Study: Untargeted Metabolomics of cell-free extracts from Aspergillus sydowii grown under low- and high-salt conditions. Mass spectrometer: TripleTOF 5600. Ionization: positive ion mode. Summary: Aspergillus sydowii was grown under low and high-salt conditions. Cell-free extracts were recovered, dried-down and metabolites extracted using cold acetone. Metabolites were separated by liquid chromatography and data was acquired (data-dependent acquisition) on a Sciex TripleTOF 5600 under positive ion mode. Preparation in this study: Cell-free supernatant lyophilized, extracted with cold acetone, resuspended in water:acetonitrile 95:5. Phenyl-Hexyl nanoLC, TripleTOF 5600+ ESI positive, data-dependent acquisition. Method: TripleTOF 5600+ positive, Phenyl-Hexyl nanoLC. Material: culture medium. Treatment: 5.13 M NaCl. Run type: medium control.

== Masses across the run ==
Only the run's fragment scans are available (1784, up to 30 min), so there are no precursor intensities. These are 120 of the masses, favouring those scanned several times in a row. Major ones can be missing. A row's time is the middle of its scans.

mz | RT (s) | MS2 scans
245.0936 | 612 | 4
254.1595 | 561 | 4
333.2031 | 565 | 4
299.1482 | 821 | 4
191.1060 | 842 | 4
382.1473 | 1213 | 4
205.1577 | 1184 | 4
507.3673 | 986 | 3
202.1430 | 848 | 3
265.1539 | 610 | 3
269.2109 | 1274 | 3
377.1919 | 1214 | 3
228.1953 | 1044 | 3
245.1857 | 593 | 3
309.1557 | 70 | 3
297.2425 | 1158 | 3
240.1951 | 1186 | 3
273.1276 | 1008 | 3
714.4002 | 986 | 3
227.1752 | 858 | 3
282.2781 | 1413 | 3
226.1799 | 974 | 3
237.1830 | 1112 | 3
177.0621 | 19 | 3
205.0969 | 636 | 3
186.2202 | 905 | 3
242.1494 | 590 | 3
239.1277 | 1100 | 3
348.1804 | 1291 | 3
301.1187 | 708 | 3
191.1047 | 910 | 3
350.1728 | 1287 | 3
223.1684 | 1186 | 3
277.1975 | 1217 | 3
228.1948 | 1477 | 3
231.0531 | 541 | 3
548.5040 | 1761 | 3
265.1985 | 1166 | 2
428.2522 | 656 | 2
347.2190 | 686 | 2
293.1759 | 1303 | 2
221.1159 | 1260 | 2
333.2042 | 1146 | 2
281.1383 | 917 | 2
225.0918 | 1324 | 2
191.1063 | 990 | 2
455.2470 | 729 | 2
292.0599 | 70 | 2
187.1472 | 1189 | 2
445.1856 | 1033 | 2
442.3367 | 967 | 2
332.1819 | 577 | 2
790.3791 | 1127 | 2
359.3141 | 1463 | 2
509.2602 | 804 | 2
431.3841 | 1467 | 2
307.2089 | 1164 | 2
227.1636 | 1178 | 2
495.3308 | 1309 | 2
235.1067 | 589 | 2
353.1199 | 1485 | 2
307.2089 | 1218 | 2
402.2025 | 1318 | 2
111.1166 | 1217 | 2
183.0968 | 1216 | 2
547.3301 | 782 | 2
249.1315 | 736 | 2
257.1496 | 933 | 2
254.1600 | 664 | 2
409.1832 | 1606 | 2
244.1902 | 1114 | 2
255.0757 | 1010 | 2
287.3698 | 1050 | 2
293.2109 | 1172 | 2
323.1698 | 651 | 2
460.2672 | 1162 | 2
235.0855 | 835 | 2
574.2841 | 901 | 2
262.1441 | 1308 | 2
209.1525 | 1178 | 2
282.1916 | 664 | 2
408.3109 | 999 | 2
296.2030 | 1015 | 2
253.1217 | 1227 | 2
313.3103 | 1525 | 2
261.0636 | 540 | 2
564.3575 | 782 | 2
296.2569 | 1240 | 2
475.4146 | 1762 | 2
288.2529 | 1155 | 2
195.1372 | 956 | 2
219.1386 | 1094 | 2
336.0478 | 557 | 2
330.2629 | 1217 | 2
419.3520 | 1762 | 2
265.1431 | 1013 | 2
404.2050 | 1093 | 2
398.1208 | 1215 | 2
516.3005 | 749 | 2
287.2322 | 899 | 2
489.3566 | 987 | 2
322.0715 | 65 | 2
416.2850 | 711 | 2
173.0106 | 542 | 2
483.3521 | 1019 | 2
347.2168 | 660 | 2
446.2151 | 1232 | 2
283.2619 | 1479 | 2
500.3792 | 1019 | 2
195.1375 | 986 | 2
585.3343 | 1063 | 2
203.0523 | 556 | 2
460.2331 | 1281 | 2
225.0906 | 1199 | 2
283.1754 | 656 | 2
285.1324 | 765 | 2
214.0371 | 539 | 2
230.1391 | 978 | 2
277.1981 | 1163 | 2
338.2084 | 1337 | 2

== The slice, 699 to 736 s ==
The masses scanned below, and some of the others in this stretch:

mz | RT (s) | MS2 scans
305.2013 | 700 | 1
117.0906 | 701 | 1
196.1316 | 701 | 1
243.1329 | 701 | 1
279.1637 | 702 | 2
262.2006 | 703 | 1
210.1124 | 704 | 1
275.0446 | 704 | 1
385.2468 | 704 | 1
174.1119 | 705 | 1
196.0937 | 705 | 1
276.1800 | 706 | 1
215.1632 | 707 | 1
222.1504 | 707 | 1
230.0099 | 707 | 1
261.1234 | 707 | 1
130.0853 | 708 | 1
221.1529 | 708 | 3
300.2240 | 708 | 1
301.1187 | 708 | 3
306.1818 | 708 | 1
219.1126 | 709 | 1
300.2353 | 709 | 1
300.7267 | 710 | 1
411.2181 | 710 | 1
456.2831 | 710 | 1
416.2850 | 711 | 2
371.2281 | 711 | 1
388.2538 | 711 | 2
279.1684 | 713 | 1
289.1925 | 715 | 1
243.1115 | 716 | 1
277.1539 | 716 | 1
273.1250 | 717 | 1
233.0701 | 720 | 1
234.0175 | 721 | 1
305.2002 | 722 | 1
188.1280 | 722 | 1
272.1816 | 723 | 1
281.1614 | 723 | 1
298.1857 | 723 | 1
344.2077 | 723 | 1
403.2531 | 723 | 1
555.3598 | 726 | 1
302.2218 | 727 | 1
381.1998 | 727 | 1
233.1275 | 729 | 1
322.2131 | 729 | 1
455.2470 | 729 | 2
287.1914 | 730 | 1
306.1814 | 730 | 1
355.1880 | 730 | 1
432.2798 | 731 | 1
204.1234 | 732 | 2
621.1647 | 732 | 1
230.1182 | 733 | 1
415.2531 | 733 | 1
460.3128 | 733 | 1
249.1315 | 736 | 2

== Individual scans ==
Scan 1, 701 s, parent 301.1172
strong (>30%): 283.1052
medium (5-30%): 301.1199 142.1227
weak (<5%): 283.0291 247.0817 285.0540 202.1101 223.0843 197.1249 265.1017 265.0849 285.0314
C16H17N2O4+; most likely C16H16N2O4 as [M+H]+. No structure assigned.
Fragment ions:
  283.1052: C16H15N2O3+ (H2O lost)
  301.1199: C16H17N2O4+ (precursor)

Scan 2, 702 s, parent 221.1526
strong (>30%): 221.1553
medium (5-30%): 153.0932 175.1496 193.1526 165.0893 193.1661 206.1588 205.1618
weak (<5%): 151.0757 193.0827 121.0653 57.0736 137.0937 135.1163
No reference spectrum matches. No confident formula. Precursor loses C4H8 to 165.0893.

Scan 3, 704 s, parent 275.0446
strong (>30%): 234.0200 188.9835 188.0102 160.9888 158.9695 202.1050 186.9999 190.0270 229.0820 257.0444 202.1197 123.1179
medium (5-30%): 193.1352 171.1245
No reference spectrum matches. No confident formula.

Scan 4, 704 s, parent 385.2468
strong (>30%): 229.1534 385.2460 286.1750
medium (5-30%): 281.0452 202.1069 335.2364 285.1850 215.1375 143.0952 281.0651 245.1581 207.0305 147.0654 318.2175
C18H33N4O5+; most likely C18H32N4O5 as [M+H]+. No structure assigned. This scan alone may not settle the call.
Fragment ions:
  202.1069: C9H16NO4+
  215.1375: C10H19N2O3+
  229.1534: C11H21N2O3+
  286.1750: C13H24N3O4+ (C5H9NO lost)
  385.2460: C18H33N4O5+ (precursor)
Structure candidates for C18H32N4O5 [M+H]+, most likely first:
  CCC(C)C(NC(=O)C1CCCN1C(=O)CNC(=O)C(N)C(C)C)C(=O)O (in silico) (0.09)
  CC(C)CC(NC(=O)C1CCCN1C(=O)CNC(=O)C(N)C(C)C)C(=O)O (in silico) (0.05)
  not listed (0.86)

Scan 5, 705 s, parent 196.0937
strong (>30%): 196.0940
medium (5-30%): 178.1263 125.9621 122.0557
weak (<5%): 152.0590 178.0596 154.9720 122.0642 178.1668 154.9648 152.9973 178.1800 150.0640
Composition C8H15NNaO3+; not identified further. Another ion of the same compound would help confirm this.

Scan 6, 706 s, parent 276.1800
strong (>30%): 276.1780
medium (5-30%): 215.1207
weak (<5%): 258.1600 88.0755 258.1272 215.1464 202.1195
Best ion formula, uncertain: C13H26NO5+. This scan alone may not settle the call.

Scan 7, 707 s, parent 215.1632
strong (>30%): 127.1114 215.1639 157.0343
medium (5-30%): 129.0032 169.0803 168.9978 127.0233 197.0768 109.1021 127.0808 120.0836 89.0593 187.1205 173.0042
Composition C12H23O3+; not identified further. This scan alone may not settle the call.

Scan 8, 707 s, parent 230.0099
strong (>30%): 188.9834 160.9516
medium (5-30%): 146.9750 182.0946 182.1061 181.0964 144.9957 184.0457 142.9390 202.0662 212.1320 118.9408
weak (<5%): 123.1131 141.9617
Likely inorganic or metal-containing ion.

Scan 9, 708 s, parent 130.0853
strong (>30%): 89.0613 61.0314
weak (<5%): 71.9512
Best ion formula, uncertain: C6H12NO2+.
Fragment ions:
  89.0613: C4H9O2+ (C2H3N lost)

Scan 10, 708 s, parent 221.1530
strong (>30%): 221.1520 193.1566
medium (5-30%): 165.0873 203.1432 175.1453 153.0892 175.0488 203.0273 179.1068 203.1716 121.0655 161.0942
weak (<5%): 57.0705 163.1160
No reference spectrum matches. No confident formula. Precursor loses H2O to 203.1432, C3H6 to 179.1068, C5H8 to 153.0892. Low-mass fragments fit 57.0705 C4H9+.

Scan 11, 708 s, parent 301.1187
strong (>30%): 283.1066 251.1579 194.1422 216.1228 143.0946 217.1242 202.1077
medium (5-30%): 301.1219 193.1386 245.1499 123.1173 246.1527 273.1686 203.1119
Best ion formula, uncertain: C16H17N2O4+. This scan alone may not settle the call.

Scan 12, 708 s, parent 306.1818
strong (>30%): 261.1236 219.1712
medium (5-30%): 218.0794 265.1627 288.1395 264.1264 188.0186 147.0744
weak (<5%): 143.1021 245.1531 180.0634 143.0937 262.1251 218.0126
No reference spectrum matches. Formula candidates: C16H24N3O3+, score 0.32. Precursor loses C2H7N to 261.1236.

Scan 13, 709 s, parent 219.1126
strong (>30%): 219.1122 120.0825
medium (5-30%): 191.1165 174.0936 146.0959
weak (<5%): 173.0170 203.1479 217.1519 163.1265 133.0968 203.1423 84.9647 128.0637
Composition C12H15N2O2+; not identified further. This scan alone may not settle the call.

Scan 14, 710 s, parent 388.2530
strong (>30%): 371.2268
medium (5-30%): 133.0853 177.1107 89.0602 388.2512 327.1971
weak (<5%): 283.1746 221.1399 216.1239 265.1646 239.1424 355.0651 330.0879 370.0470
Octaethylene glycol, OCCOCCOCCOCCOCCOCCOCCOCCO; C16H34O9, [M+NH4]+. No standard was run.
Fragment ions:
  89.0602: C4H9O2+ (*CCOCCO)
  133.0853: C6H13O3+ (*CCOCCOCCO)
  177.1107: C8H17O4+ (*CCOCCOCCOCCO)
  371.2268: C16H35O9+ (NH3 lost)
  388.2512: C16H38NO9+ (precursor)
Structure candidates for C16H34O9 [M+NH4]+, most likely first:
  Octaethylene glycol, OCCOCCOCCOCCOCCOCCOCCOCCO (0.90)
  not listed (0.10)

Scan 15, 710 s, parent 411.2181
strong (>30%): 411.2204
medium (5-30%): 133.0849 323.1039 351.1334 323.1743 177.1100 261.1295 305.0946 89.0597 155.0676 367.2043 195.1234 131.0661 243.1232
Best ion formula, uncertain: C18H35O10+. This scan alone may not settle the call.

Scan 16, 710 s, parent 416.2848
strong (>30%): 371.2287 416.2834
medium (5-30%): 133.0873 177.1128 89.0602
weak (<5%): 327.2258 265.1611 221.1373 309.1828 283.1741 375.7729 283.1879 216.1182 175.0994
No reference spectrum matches. No confident formula. Precursor loses C2H7N to 371.2287. Low-mass fragments fit 89.0602 C4H9O2+.

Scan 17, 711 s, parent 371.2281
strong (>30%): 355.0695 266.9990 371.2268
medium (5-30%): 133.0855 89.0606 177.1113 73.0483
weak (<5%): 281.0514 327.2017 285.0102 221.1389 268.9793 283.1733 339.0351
Elutes with scan 14, and together they fit one molecule, C16H34O9, as [M+NH4]+ there and [M+H]+ here. From this scan alone: Likely siloxane background ion.

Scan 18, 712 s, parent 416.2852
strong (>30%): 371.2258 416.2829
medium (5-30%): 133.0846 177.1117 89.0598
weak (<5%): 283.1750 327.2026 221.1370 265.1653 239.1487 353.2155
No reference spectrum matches. Formula candidates: C22H42NO4S+, score 0.09. Precursor loses C2H7N to 371.2258. Low-mass fragments fit 89.0598 C4H9O2+.

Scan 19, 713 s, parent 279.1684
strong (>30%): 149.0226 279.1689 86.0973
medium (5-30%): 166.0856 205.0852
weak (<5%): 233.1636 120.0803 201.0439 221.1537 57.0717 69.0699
C15H23N2O3+; most likely C15H22N2O3 as [M+H]+. No structure assigned.
Fragment ions:
  86.0973: C5H12N+
  149.0226: C8H5O3+
  166.0856: C9H12NO2+
  205.0852: C12H13O3+ (C3H10N2 lost)
  233.1636: C14H21N2O+ (CH2O2 lost)
  279.1689: C15H23N2O3+ (precursor)
Structure candidates for C15H22N2O3 [M+H]+, most likely first:
  H-Ile-Phe, CCC(C)C(N)C(=O)NC(Cc1ccccc1)C(=O)O (0.17)
  H-Leu-Phe-OH, CC(C)CC(N)C(=O)NC(Cc1ccccc1)C(=O)O (0.06)
  not listed (0.77)

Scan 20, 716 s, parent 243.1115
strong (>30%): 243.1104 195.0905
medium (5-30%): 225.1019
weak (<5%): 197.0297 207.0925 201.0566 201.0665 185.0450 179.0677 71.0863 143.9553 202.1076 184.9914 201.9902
Best ion formula, uncertain: C14H15N2O2+. This scan alone may not settle the call.
Fragment ions:
  195.0905: C13H11N2+ (CH4O2 lost)
  207.0925: C14H11N2+ (2 H2O lost)
  225.1019: C14H13N2O+ (H2O lost)
  243.1104: C14H15N2O2+ (precursor)

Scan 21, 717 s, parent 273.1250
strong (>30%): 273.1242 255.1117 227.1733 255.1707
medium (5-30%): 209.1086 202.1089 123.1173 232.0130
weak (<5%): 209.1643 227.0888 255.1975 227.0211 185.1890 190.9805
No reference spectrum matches. No confident formula. Precursor loses CH2O2 + H2O to 209.1086. Low-mass fragments fit 123.1173 C9H15+.

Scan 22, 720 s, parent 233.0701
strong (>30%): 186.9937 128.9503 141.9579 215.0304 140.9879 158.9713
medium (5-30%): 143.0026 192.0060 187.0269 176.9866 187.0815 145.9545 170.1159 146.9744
Probably not a sample metabolite as such: iron adduct ion, FeC8H19NO3+.

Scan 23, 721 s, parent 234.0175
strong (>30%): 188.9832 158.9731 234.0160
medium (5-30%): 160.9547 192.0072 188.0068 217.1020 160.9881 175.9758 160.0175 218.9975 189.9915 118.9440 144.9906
Likely inorganic or metal-containing ion.

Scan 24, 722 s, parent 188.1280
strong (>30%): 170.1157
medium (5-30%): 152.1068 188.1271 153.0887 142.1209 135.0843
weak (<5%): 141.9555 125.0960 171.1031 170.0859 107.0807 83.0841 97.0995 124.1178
Composition C9H18NO3+; not identified further. This scan alone may not settle the call.

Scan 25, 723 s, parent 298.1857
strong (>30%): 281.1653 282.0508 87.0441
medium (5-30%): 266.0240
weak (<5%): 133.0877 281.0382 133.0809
Composition C12H28NO7+; not identified further. Another ion of the same compound would help confirm this. Some main peaks are unassigned, so the spectrum may be mixed.

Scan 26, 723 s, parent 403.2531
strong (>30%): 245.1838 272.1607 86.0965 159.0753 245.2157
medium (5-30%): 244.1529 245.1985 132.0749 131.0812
C18H35N4O6+; most likely C18H34N4O6 as [M+H]+. No structure assigned.
Fragment ions:
  86.0965: C5H12N+
  131.0812: C5H11N2O2+
  159.0753: C6H11N2O3+
  245.1838: C12H25N2O3+
  272.1607: C12H22N3O4+

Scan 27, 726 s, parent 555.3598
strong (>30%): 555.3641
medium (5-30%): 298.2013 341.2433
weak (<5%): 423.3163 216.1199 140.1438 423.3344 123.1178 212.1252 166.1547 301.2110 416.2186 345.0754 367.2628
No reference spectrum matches. Formula candidates: C27H52N2NaO8+, score 0.21. Precursor loses C5H8O4 to 423.3163. Low-mass fragments fit 140.1438 C9H18N+, 123.1178 C9H15+.

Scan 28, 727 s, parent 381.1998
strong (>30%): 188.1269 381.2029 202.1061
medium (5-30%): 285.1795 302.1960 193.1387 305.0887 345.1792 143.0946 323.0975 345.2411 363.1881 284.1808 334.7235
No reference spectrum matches. No confident formula. Precursor loses H2O to 363.1881, 2 H2O to 345.1792.

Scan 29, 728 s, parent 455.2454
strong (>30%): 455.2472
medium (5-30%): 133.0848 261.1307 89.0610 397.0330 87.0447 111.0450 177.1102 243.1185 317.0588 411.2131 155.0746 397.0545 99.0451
Best ion formula, uncertain: C20H39O11+. This scan alone may not settle the call.
Fragment ions:
  87.0447: C4H7O2+
  89.0610: C4H9O2+
  99.0451: C5H7O2+
  111.0450: C6H7O2+
  133.0848: C6H13O3+
  243.1185: C19H15+
  261.1307: C12H21O6+
  455.2472: C20H39O11+ (precursor)

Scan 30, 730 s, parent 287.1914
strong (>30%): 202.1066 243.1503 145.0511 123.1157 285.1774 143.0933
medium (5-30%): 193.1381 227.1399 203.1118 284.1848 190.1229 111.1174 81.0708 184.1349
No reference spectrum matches. No confident formula. Low-mass fragments fit 111.1174 C8H15+, 81.0708 C6H9+.

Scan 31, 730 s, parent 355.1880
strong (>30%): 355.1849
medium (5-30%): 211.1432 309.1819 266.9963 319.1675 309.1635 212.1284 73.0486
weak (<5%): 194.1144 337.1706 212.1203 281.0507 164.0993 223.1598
Best ion formula, uncertain: C17H27N2O6+.
Fragment ions:
  211.1432: C11H19N2O2+
  212.1284: C11H18NO3+
  309.1819: C16H25N2O4+ (CH2O2 lost)
  319.1675: C17H23N2O4+ (2 H2O lost)
  355.1849: C17H27N2O6+ (precursor)
Structure candidates for C17H26N2O6 [M+H]+, most likely first:
  CC(C)CC1C(=O)N2CCCC2C2(O)OC(C(=O)O)(C(C)C)C(=O)N12 (0.14)
  O=C(O)CC=CCC(=O)NCCCCCNC(=O)CC=CCC(=O)O (in silico) (0.03)
  not listed (0.83)

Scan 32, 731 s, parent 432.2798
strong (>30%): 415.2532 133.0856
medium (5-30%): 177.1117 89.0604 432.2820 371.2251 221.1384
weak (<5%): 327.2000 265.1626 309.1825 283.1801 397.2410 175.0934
Likely Nonaethylene glycol, OCCOCCOCCOCCOCCOCCOCCOCCOCCO (C18H38O10, [M+NH4]+).
Fragment ions:
  89.0604: C4H9O2+ (*CCOCCO)
  133.0856: C6H13O3+ (*CCOCCOCCO)
  177.1117: C8H17O4+ (*CCOCCOCCOCCO)
  221.1384: C10H21O5+ (*CCOCCOCCOCCOCCO)
  327.2000: C14H31O8+ (*OCCOCCOCCOCCOCCOCCOCCO)
  371.2251: C16H35O9+ (*OCCOCCOCCOCCOCCOCCOCCOCCO)
  415.2532: C18H39O10+ (NH3 lost)
  432.2820: C18H42NO10+ (precursor)
Structure candidates for C18H38O10 [M+NH4]+, most likely first:
  Nonaethylene glycol, OCCOCCOCCOCCOCCOCCOCCOCCOCCO (0.86)
  not listed (0.14)

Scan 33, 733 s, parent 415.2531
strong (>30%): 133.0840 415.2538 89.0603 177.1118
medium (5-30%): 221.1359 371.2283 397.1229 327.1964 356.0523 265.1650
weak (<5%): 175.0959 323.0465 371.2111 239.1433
Comes out with scan 32, and the two masses fit one molecule, C18H38O10, as [M+NH4]+ there and [M+H]+ here. [M+H]+, C18H38O10, OCCOCCOCCOCCOCCOCCOCCOCCOCCO, Nonaethylene glycol [level 2] Stereochemistry is not determined.
Fragment ions:
  89.0603: C4H9O2+ (*CCOCCO)
  175.0959: C8H15O4+
  177.1118: C8H17O4+ (*CCOCCOCCOCCO)
  265.1650: C12H25O6+ (*CCOCCOCCOCCOCCOCCO)
  371.2283: C16H35O9+ (C2H4O lost)
  415.2538: C18H39O10+ (precursor)

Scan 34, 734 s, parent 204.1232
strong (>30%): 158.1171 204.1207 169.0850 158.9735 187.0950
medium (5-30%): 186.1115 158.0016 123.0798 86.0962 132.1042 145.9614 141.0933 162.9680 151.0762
Composition C9H18NO4+; not identified further.
Fragment ions:
  86.0962: C5H12N+
  123.0798: C8H11O+
  151.0762: C9H11O2+ (2 H2O + NH3 lost)
  158.1171: C8H16NO2+ (CH2O2 lost)
  169.0850: C9H13O3+ (H2O + NH3 lost)
  186.1115: C9H16NO3+ (H2O lost)
  187.0950: C9H15O4+ (NH3 lost)
  204.1207: C9H18NO4+ (precursor)

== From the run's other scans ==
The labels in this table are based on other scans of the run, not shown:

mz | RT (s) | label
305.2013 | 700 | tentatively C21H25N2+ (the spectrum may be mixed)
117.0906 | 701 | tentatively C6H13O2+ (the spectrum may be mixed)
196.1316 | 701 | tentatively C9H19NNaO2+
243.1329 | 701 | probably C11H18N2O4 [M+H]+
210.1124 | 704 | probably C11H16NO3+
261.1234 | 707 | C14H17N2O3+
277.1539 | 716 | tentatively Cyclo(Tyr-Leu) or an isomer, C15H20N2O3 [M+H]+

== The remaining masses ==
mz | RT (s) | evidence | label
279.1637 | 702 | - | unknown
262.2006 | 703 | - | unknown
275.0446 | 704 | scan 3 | unknown
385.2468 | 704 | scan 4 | probably C18H32N4O5 [M+H]+
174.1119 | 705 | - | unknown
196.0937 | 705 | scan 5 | probably C8H15NNaO3+
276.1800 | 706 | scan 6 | tentatively C13H26NO5+
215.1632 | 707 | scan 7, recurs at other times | probably C12H23O3+ (perhaps background, or a peak's tail)
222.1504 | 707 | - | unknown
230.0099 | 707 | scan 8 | probably an inorganic or metal-containing ion
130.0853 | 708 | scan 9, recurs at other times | tentatively C6H12NO2+ (perhaps background, or a peak's tail)
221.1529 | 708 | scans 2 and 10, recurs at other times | unknown (perhaps background, or a peak's tail)
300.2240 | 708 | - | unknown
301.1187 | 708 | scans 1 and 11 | probably C16H16N2O4 [M+H]+
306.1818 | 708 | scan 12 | unknown
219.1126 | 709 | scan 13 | probably C12H15N2O2+
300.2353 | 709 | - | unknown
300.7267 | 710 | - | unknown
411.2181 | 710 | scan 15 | tentatively C18H35O10+, in a PEG-type series, so probably a contaminant
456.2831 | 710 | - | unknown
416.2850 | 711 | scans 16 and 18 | unknown
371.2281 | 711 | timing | probably [M+H]+ of the molecule that gives 388.2538 (Octaethylene glycol), usually a lab contaminant
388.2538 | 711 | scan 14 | Octaethylene glycol, C16H34O9 [M+NH4]+, usually a lab contaminant
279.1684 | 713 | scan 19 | probably C15H22N2O3 [M+H]+
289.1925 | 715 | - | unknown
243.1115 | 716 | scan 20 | tentatively C14H15N2O2+
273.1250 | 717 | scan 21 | unknown
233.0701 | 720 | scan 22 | probably an iron adduct ion
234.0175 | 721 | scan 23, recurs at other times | probably an inorganic or metal-containing ion (perhaps background, or a peak's tail)
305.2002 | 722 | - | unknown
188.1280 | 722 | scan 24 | probably C9H18NO3+
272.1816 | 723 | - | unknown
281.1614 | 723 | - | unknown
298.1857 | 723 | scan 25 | probably C12H28NO7+ (the spectrum may be mixed)
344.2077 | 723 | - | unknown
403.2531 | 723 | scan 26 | probably C18H34N4O6 [M+H]+
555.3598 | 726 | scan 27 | unknown
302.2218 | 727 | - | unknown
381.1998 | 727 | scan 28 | unknown
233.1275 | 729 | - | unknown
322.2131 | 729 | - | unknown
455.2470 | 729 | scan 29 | tentatively C20H39O11+, in a PEG-type series, so probably a contaminant
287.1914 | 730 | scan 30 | unknown
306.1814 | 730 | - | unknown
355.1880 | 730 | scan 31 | tentatively C17H27N2O6+
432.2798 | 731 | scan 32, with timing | probably [M+NH4]+ of the molecule that gives 415.2531 (putatively Nonaethylene glycol), usually a lab contaminant
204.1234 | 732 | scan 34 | C9H18NO4+
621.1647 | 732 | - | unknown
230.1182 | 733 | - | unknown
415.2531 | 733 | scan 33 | putatively Nonaethylene glycol, C18H38O10 [M+H]+, usually a lab contaminant
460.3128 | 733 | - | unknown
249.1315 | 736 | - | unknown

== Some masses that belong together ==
- At 711 s, 2 masses probably come from one molecule, Octaethylene glycol (C16H34O9), usually a lab contaminant: 388.2538 [M+NH4]+ and 371.2281 [M+H]+.
- At 733 s, 2 masses probably come from one molecule, putatively Nonaethylene glycol (C18H38O10), usually a lab contaminant: 415.2531 [M+H]+ and 432.2798 [M+NH4]+.